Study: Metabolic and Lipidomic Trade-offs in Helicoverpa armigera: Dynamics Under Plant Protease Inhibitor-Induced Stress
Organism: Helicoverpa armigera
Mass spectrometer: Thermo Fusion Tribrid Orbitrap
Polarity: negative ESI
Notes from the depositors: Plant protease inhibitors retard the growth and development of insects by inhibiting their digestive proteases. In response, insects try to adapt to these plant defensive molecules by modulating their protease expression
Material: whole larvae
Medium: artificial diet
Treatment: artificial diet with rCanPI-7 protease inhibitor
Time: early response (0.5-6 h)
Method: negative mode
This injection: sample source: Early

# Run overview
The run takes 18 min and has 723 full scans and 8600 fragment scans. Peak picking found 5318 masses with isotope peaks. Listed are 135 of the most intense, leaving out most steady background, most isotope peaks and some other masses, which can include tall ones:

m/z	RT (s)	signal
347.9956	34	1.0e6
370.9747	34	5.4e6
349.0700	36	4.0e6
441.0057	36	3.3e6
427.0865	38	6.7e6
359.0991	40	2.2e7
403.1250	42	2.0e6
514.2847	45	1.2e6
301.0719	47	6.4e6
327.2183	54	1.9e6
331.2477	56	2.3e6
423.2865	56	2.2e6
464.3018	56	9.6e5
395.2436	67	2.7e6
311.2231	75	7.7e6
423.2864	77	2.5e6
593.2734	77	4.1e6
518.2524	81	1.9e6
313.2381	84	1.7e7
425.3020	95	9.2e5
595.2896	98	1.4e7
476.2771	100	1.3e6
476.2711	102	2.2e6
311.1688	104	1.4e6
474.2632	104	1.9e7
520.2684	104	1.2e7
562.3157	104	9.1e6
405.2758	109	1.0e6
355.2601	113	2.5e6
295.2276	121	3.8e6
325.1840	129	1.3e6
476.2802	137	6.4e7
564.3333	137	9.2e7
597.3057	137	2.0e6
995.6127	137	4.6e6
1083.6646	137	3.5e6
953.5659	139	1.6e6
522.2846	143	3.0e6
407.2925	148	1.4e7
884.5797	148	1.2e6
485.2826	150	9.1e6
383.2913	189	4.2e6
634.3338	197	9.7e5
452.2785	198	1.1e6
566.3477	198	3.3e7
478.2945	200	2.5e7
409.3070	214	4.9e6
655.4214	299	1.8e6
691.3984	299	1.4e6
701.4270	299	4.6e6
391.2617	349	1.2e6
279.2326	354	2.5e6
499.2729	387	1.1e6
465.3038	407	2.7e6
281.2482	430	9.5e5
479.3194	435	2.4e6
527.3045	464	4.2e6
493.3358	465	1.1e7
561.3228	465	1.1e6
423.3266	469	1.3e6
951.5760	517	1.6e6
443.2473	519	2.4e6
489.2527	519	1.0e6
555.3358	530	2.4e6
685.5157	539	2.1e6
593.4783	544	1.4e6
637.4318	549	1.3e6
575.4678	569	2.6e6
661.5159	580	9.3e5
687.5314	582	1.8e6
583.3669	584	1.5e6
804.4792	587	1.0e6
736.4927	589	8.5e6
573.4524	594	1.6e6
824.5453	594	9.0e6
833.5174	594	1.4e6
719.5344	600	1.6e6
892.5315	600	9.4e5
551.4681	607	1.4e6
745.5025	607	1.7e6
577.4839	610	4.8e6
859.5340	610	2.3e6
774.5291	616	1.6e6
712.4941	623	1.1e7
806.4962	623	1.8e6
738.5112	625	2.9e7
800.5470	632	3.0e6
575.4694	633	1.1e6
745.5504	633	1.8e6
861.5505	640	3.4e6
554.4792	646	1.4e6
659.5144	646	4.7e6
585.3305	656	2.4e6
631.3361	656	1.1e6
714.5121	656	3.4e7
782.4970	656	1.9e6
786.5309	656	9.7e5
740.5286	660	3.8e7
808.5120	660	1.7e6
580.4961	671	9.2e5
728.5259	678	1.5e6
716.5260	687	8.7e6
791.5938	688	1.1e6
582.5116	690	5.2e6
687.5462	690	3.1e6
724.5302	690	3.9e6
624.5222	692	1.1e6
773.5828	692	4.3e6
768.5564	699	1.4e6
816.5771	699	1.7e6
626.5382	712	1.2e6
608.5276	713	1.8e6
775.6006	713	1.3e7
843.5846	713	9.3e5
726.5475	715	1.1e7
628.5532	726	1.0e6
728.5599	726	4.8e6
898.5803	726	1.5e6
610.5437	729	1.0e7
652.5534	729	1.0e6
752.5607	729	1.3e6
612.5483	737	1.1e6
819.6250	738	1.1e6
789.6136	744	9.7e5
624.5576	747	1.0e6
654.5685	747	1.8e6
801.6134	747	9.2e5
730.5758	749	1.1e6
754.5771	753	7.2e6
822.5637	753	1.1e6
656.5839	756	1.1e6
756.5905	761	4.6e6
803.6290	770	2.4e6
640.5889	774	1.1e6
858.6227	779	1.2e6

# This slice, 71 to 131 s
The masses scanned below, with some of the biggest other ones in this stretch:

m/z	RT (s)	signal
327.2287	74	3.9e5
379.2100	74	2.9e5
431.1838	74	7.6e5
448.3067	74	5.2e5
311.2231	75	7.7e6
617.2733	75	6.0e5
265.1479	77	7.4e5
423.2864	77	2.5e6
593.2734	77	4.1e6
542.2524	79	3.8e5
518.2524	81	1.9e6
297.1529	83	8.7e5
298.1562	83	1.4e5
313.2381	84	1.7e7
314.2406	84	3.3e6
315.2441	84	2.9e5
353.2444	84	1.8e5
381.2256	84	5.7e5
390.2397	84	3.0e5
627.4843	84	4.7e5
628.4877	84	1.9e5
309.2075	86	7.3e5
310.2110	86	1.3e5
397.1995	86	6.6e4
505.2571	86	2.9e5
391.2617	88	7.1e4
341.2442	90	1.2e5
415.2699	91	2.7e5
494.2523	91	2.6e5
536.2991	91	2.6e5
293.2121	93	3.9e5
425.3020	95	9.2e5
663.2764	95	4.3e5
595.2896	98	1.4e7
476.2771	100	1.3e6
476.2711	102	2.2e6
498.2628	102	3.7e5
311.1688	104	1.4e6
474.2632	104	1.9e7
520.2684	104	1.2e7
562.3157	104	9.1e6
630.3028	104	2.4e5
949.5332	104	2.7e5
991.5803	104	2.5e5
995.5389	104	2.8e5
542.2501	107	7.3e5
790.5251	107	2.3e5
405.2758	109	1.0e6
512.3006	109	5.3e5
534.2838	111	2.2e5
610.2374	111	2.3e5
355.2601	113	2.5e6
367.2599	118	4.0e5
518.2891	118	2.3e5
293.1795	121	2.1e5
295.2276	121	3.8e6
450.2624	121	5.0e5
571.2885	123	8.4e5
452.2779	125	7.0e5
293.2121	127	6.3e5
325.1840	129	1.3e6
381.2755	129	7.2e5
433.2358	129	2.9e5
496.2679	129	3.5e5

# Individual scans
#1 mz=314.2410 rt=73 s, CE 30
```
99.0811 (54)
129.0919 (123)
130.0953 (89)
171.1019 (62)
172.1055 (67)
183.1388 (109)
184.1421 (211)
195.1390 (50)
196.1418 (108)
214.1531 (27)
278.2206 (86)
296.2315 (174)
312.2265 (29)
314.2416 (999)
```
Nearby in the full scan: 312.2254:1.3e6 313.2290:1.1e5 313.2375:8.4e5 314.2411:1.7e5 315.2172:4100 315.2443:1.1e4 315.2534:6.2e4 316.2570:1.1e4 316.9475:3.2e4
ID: Best ion formula, uncertain: C18H33O4-. What was isolated is the M+1 isotope of that ion.

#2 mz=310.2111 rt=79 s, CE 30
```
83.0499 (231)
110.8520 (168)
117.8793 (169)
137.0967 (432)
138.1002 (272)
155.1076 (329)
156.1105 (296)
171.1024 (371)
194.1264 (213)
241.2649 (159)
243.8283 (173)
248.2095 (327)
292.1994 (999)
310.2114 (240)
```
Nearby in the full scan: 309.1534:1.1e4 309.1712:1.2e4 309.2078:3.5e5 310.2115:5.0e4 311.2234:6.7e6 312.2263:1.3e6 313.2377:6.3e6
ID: Ion formula C18H29O4-; adduct and structure open. What was isolated is the M+1 isotope of that ion.

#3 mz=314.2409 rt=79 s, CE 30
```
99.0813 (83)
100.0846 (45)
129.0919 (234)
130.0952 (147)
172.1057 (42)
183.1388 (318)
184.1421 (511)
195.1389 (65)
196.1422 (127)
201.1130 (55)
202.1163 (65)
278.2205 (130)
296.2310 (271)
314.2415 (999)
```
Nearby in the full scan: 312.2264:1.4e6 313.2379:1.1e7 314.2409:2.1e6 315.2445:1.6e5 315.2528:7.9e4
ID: Best ion formula, uncertain: C18H33O4-. What was isolated is the M+1 isotope of that ion.

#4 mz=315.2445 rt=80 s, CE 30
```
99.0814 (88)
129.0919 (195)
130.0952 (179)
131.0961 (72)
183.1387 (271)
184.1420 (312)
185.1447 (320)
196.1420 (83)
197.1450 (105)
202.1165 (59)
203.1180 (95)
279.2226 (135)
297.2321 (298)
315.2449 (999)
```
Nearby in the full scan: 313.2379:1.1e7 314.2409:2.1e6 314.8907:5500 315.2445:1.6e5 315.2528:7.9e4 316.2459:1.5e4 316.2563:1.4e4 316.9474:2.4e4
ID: Best ion formula, uncertain: C18H33O4-. What was isolated is the M+2 isotope of that ion.

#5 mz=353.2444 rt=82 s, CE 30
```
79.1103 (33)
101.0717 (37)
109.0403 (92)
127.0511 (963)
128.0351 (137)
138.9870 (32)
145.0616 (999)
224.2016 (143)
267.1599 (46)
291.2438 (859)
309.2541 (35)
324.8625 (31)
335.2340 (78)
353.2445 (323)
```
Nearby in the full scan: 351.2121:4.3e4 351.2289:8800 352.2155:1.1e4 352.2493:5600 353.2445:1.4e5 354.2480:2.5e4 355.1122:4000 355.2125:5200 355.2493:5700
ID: Assigned ions: 145.0616 C5H9N2O3-, 127.0511 C5H7N2O2-. Ion formula C19H33N2O4-; adduct and structure open. Possibly formed in the source. Confidence 1.00.

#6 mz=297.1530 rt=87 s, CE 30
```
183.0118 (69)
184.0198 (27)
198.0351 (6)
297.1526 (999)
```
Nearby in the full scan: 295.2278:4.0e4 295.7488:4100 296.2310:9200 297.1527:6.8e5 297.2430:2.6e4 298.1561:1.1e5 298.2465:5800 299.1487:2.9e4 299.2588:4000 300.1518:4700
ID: Likely formula C16H26O3S ([M-H]-, ion C16H25O3S-). Confidence 0.99.
Chance of each structure for C16H26O3S [M-H]-: 19% 4-decan-3-ylbenzenesulfonic acid, CCCCCCCC(CC)c1ccc(S(=O)(=O)O)cc1; 7% 4-decan-2-ylbenzenesulfonic acid, CCCCCCCCC(C)c1ccc(S(=O)(=O)O)cc1; 5% 4-decylbenzenesulfonic acid, CCCCCCCCCCc1ccc(S(=O)(=O)O)cc1; 4% 4-decan-5-ylbenzenesulfonic acid, CCCCCC(CCCC)c1ccc(S(=O)(=O)O)cc1; 4% C10-LAS, CCCCCCC(CCC)c1ccc(S(=O)(=O)O)cc1; 61% none of these

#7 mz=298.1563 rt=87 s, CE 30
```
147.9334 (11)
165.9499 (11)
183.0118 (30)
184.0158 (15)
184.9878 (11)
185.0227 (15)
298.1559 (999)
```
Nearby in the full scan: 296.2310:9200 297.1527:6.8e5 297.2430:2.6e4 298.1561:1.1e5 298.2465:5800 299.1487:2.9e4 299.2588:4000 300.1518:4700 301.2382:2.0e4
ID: Ion formula C16H25O3S-; adduct and structure open. What was isolated is the M+1 isotope of that ion.

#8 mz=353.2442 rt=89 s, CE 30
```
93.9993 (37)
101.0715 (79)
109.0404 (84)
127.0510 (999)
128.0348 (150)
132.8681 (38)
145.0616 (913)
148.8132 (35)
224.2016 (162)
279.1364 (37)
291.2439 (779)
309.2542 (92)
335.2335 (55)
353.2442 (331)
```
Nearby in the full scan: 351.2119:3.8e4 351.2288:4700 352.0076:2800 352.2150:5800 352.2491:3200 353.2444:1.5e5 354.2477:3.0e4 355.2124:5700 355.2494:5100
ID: Assigned product ions: 291.2439 C18H31N2O-, 224.2016 C14H26NO-, 145.0616 C5H9N2O3-, 127.0510 C5H7N2O2-. Ion formula C19H33N2O4-; adduct and structure open. Possibly formed in the source. Confidence 1.00.

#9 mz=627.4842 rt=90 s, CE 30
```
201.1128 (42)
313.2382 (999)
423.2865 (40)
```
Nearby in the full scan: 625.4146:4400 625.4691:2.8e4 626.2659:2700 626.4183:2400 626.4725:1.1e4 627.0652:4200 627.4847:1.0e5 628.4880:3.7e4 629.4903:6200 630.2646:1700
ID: Fragment formulas: 313.2382 C18H33O4-, 201.1128 C10H17O4-. Ion formula C36H67O8-; adduct and structure open. Confidence 0.99.

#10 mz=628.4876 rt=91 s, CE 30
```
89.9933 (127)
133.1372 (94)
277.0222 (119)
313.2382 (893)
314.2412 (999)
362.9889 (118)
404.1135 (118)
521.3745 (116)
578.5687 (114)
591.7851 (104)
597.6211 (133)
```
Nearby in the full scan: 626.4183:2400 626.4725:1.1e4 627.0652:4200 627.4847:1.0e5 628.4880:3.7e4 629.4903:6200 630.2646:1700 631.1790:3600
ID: Ion formula C36H67O8-; adduct and structure open. What was isolated is the M+1 isotope of that ion.

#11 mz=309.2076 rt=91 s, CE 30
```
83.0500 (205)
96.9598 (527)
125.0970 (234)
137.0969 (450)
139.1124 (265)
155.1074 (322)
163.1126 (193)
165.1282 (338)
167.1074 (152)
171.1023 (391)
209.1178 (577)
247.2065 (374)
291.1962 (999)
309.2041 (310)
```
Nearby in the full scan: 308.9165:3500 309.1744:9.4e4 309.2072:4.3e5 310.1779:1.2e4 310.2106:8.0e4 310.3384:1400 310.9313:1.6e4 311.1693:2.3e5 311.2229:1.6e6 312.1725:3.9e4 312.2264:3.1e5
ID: Assigned ions: 291.1962 C18H27O3-, 209.1178 C12H17O3-. Ion formula C18H29O4-; adduct and structure open. Confidence 1.00.

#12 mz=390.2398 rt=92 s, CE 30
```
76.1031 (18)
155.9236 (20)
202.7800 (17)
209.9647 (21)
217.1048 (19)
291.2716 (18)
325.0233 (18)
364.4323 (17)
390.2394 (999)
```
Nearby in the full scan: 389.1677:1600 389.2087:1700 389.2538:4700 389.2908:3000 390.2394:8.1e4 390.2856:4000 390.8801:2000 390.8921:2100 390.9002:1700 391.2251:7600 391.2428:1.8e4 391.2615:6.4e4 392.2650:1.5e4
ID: Best ion formula, uncertain: C21H32N3O4-. This scan alone may not settle the call.

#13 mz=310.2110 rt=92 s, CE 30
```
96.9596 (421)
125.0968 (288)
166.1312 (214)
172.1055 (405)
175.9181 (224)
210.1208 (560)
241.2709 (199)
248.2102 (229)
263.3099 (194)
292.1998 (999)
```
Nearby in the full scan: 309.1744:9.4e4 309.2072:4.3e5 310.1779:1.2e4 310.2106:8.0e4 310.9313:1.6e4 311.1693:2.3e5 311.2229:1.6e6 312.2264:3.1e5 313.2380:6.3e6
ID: Ion formula C18H29O4-; adduct and structure open. What was isolated is the M+1 isotope of that ion.

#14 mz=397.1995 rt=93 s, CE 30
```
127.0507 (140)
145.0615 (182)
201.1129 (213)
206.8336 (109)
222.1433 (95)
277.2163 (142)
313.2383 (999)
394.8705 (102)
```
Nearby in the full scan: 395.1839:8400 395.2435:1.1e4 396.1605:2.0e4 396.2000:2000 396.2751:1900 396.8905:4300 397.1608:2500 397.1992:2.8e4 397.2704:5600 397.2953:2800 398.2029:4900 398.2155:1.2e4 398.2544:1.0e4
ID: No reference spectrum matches. No formula scored well.

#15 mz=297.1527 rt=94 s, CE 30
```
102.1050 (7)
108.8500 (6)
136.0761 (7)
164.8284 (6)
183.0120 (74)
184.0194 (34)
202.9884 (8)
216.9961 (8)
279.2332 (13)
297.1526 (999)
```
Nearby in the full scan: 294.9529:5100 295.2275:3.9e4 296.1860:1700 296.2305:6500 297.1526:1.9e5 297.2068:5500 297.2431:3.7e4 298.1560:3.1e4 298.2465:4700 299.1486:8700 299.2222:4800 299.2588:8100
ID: Likely formula C16H26O3S ([M-H]-, ion C16H25O3S-). Confidence 0.96.
Chance of each structure for C16H26O3S [M-H]-: 18% 4-decan-2-ylbenzenesulfonic acid, CCCCCCCCC(C)c1ccc(S(=O)(=O)O)cc1; 7% 4-decan-3-ylbenzenesulfonic acid, CCCCCCCC(CC)c1ccc(S(=O)(=O)O)cc1; 5% C10-LAS, CCCCCCC(CCC)c1ccc(S(=O)(=O)O)cc1; 3% 4-decan-5-ylbenzenesulfonic acid, CCCCCC(CCCC)c1ccc(S(=O)(=O)O)cc1; 67% none of these

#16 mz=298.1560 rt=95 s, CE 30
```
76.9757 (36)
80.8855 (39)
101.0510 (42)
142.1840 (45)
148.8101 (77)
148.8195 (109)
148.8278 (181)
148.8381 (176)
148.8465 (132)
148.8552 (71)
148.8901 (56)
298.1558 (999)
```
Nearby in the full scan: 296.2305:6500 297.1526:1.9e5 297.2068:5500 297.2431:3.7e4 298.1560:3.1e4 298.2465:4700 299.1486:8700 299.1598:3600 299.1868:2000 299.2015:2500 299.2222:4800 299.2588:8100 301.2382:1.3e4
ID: Ion formula C16H25O3S-; adduct and structure open. What was isolated is the M+1 isotope of that ion.

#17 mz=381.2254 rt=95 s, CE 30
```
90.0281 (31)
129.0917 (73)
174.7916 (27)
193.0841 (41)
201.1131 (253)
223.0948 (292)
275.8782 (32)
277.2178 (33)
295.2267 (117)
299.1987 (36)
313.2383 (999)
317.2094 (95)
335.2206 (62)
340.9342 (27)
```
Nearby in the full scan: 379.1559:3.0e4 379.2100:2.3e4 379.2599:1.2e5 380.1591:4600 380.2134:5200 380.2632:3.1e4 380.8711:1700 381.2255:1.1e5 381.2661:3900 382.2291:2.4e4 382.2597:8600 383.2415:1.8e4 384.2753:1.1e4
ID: Ion formula C19H34NaO6-; adduct and structure open. Another ion of the same compound would help confirm this. Confidence 0.98.

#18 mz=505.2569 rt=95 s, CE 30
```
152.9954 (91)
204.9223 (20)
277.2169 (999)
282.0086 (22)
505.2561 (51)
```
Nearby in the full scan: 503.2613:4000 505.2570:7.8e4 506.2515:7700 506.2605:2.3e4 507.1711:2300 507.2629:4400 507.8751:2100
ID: Fragments: 277.2169 C18H29O2-, 152.9954 C3H6O5P-. Likely the lipid LPG 18:3 (C24H43O9P, [M-H]-). Confidence 0.74.

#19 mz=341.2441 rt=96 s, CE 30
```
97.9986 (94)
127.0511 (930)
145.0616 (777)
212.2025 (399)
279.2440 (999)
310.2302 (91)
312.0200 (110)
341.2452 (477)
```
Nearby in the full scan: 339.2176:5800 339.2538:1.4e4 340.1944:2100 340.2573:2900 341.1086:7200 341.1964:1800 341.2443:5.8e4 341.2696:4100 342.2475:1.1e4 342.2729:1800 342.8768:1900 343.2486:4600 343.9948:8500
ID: Fragment formulas: 279.2440 C17H31N2O-, 145.0616 C5H9N2O3-, 127.0511 C5H7N2O2-. Likely formula C18H34N2O4 ([M-H]-, ion C18H33N2O4-). Confidence 0.99.
Chance of each structure for C18H34N2O4 [M-H]-: 15% 5-amino-5-oxo-2-(tridecanoylamino)pentanoic acid, CCCCCCCCCCCCC(=O)NC(CCC(N)=O)C(=O)O (in silico); 85% none of these

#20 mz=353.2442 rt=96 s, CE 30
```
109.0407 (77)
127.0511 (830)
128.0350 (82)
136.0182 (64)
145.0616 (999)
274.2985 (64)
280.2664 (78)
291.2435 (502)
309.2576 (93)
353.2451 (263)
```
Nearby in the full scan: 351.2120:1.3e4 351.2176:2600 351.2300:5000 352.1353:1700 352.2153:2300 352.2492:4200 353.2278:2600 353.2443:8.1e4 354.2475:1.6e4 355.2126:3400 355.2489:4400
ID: Assigned ions: 291.2435 C18H31N2O-, 145.0616 C5H9N2O3-, 127.0511 C5H7N2O2-. Ion formula C19H33N2O4-; adduct and structure open. Confidence 1.00. Class: Carboxylic acids and derivatives. Possibly formed in the source.

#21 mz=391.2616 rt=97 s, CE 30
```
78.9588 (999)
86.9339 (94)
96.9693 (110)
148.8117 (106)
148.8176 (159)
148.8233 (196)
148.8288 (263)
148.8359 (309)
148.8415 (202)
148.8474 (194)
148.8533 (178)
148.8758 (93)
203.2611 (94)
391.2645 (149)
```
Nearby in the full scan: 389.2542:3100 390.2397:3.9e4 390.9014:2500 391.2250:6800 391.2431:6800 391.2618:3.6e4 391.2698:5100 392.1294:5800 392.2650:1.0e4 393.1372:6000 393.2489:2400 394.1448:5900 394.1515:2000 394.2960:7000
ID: Fragments: 96.9693 H2O4P-, 78.9588 O3P-. Best ion formula, uncertain: C20H40O5P-. Some main peaks are unassigned, so the spectrum may be mixed.

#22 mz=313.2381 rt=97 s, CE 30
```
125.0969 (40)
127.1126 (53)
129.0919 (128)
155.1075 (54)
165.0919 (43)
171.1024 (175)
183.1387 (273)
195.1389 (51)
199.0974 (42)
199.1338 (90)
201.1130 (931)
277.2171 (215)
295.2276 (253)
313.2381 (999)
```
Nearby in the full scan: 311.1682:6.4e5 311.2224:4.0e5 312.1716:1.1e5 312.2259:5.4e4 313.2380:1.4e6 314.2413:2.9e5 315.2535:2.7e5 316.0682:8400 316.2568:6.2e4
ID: Ion formula C18H33O4-; adduct and structure open. Confidence 1.00.

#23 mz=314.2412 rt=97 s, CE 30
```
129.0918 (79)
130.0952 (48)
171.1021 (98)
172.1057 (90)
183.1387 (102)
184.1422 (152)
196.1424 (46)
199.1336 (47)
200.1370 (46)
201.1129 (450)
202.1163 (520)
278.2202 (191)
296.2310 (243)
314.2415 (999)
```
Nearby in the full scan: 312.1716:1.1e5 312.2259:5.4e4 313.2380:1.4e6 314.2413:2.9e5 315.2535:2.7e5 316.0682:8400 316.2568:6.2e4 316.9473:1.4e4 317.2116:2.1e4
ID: Ion formula C18H33O4-; adduct and structure open. What was isolated is the M+1 isotope of that ion.

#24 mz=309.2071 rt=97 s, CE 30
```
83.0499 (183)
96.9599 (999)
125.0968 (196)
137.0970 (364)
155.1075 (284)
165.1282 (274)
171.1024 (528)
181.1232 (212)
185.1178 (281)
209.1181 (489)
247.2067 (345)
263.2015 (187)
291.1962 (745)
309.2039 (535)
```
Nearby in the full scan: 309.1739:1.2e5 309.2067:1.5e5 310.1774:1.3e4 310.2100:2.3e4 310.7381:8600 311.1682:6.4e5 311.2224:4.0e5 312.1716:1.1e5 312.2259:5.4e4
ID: Assigned product ions: 291.1962 C18H27O3-, 209.1181 C12H17O3-, 171.1024 C9H15O3-. Ion formula C18H29O4-; adduct and structure open. Confidence 1.00.

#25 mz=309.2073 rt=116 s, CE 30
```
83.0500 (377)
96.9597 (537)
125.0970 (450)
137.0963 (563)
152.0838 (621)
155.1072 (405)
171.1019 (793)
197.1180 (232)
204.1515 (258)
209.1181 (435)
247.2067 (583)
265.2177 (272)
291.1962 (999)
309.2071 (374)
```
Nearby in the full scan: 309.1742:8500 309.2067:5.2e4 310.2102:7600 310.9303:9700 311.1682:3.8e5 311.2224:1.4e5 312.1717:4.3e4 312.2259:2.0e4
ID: Peaks explained: 291.1962 C18H27O3-, 247.2067 C17H27O-, 209.1181 C12H17O3-, 171.1019 C9H15O3-, 137.0963 C9H13O-, 125.0970 C8H13O-. Ion formula C18H29O4-; adduct and structure open. Confidence 1.00.

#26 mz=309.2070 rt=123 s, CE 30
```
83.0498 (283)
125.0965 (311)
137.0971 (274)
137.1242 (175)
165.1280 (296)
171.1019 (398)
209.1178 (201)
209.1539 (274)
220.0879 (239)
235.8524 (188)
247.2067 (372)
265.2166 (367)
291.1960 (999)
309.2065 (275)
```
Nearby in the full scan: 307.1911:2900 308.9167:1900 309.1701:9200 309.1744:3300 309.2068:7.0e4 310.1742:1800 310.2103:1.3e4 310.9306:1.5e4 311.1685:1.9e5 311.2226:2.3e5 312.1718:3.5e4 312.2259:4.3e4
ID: Peaks explained: 291.1960 C18H27O3-, 247.2067 C17H27O-, 171.1019 C9H15O3-. Ion formula C18H29O4-; adduct and structure open. Confidence 1.00.

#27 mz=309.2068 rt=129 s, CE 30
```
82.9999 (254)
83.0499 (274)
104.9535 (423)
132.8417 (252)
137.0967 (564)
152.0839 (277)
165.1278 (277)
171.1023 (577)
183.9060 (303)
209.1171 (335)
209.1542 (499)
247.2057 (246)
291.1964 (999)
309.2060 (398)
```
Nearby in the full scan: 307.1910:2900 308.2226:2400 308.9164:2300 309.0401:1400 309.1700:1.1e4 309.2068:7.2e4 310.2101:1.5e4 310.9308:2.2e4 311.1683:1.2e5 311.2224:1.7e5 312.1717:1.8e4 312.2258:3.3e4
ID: Assigned ions: 291.1964 C18H27O3-, 209.1542 C13H21O2-, 171.1023 C9H15O3-, 137.0967 C9H13O-. Ion formula C18H29O4-; adduct and structure open. Confidence 1.00.

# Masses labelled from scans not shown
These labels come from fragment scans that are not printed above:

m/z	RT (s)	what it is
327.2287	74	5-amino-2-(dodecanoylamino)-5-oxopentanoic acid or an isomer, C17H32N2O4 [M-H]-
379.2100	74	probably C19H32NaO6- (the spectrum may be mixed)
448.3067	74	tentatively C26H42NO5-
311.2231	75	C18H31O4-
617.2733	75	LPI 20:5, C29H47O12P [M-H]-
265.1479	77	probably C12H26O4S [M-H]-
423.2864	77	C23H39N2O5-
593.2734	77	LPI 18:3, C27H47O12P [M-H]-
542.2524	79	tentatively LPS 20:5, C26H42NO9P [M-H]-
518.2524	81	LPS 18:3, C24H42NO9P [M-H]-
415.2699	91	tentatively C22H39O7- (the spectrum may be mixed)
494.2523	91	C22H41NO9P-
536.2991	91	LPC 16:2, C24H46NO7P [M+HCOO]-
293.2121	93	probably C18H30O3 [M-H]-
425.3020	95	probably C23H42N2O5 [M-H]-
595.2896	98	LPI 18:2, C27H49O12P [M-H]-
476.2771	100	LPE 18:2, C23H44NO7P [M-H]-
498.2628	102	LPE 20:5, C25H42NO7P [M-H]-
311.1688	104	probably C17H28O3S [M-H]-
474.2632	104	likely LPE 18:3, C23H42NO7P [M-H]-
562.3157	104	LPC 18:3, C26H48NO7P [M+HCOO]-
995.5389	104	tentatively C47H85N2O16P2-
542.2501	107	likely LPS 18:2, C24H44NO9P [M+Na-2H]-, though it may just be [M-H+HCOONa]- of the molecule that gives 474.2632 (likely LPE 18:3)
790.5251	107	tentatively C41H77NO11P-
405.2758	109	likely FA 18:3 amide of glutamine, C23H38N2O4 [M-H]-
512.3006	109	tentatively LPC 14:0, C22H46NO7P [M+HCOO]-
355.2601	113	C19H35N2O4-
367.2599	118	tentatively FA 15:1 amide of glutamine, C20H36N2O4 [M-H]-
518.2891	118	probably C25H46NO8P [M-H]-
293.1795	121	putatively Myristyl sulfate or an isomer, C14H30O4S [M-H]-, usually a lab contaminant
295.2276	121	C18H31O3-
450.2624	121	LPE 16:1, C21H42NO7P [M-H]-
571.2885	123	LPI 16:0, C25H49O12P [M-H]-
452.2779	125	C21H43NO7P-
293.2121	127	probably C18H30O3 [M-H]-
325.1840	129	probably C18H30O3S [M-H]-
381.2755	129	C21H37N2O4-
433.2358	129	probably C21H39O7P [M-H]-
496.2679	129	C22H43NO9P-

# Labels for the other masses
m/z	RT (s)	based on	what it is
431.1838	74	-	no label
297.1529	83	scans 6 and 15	probably C16H26O3S [M-H]-
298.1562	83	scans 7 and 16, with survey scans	probably an isotope peak of 297.1529
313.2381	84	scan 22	C18H33O4-, which with 381.2256 and 627.4843 fits [M-H]- of C18H34O4
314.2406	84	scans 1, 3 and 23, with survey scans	probably an isotope peak of 313.2381
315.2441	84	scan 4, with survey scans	probably an isotope peak of 313.2381
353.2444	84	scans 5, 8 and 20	C19H33N2O4-
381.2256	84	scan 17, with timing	probably [M-H+HCOONa]- of the molecule that gives 313.2381 (C18H34O4)
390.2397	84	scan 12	tentatively C21H32N3O4-
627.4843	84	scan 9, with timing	probably [2M-H]- of the molecule that gives 313.2381 (C18H34O4)
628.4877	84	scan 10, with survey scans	probably an isotope peak of 627.4843
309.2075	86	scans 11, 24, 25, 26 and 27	C18H29O4-
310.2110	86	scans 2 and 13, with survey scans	probably an isotope peak of 309.2075
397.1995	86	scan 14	no label
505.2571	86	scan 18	likely LPG 18:3, C24H43O9P [M-H]-
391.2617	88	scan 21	tentatively C20H40O5P- (the spectrum may be mixed)
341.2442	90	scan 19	probably C18H34N2O4 [M-H]-
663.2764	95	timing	probably [M-H+HCOONa]- of the molecule that gives 595.2896 (LPI 18:2)
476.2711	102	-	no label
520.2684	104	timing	probably [M+HCOO]- of the molecule that gives 474.2632 (likely LPE 18:3)
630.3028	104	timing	probably [M+HCOO+HCOONa]- of the molecule that gives 562.3157 (LPC 18:3)
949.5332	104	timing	probably [2M-H]- of the molecule that gives 474.2632 (likely LPE 18:3)
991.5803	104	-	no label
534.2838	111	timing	probably [M-H+HCOONa]- of the molecule that gives 512.3006 (tentatively LPC 14:0)
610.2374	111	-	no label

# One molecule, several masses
- At 84 s, 3 masses probably come from one molecule, C18H34O4: 313.2381 [M-H]-, 381.2256 [M-H+HCOONa]- and 627.4843 [2M-H]-.
- At 98 s, 2 masses probably come from one molecule, LPI 18:2 (C27H49O12P): 595.2896 [M-H]- and 663.2764 [M-H+HCOONa]-.
- At 104 s, 3 masses probably come from one molecule, likely LPE 18:3 (C23H42NO7P): 474.2632 [M-H]-, 520.2684 [M+HCOO]- and 949.5332 [2M-H]-.
- At 104 s, 2 masses probably come from one molecule, LPC 18:3 (C26H48NO7P): 562.3157 [M+HCOO]- and 630.3028 [M+HCOO+HCOONa]-.
- At 109 s, 2 masses probably come from one molecule, tentatively LPC 14:0 (C22H46NO7P): 512.3006 [M+HCOO]- and 534.2838 [M-H+HCOONa]-.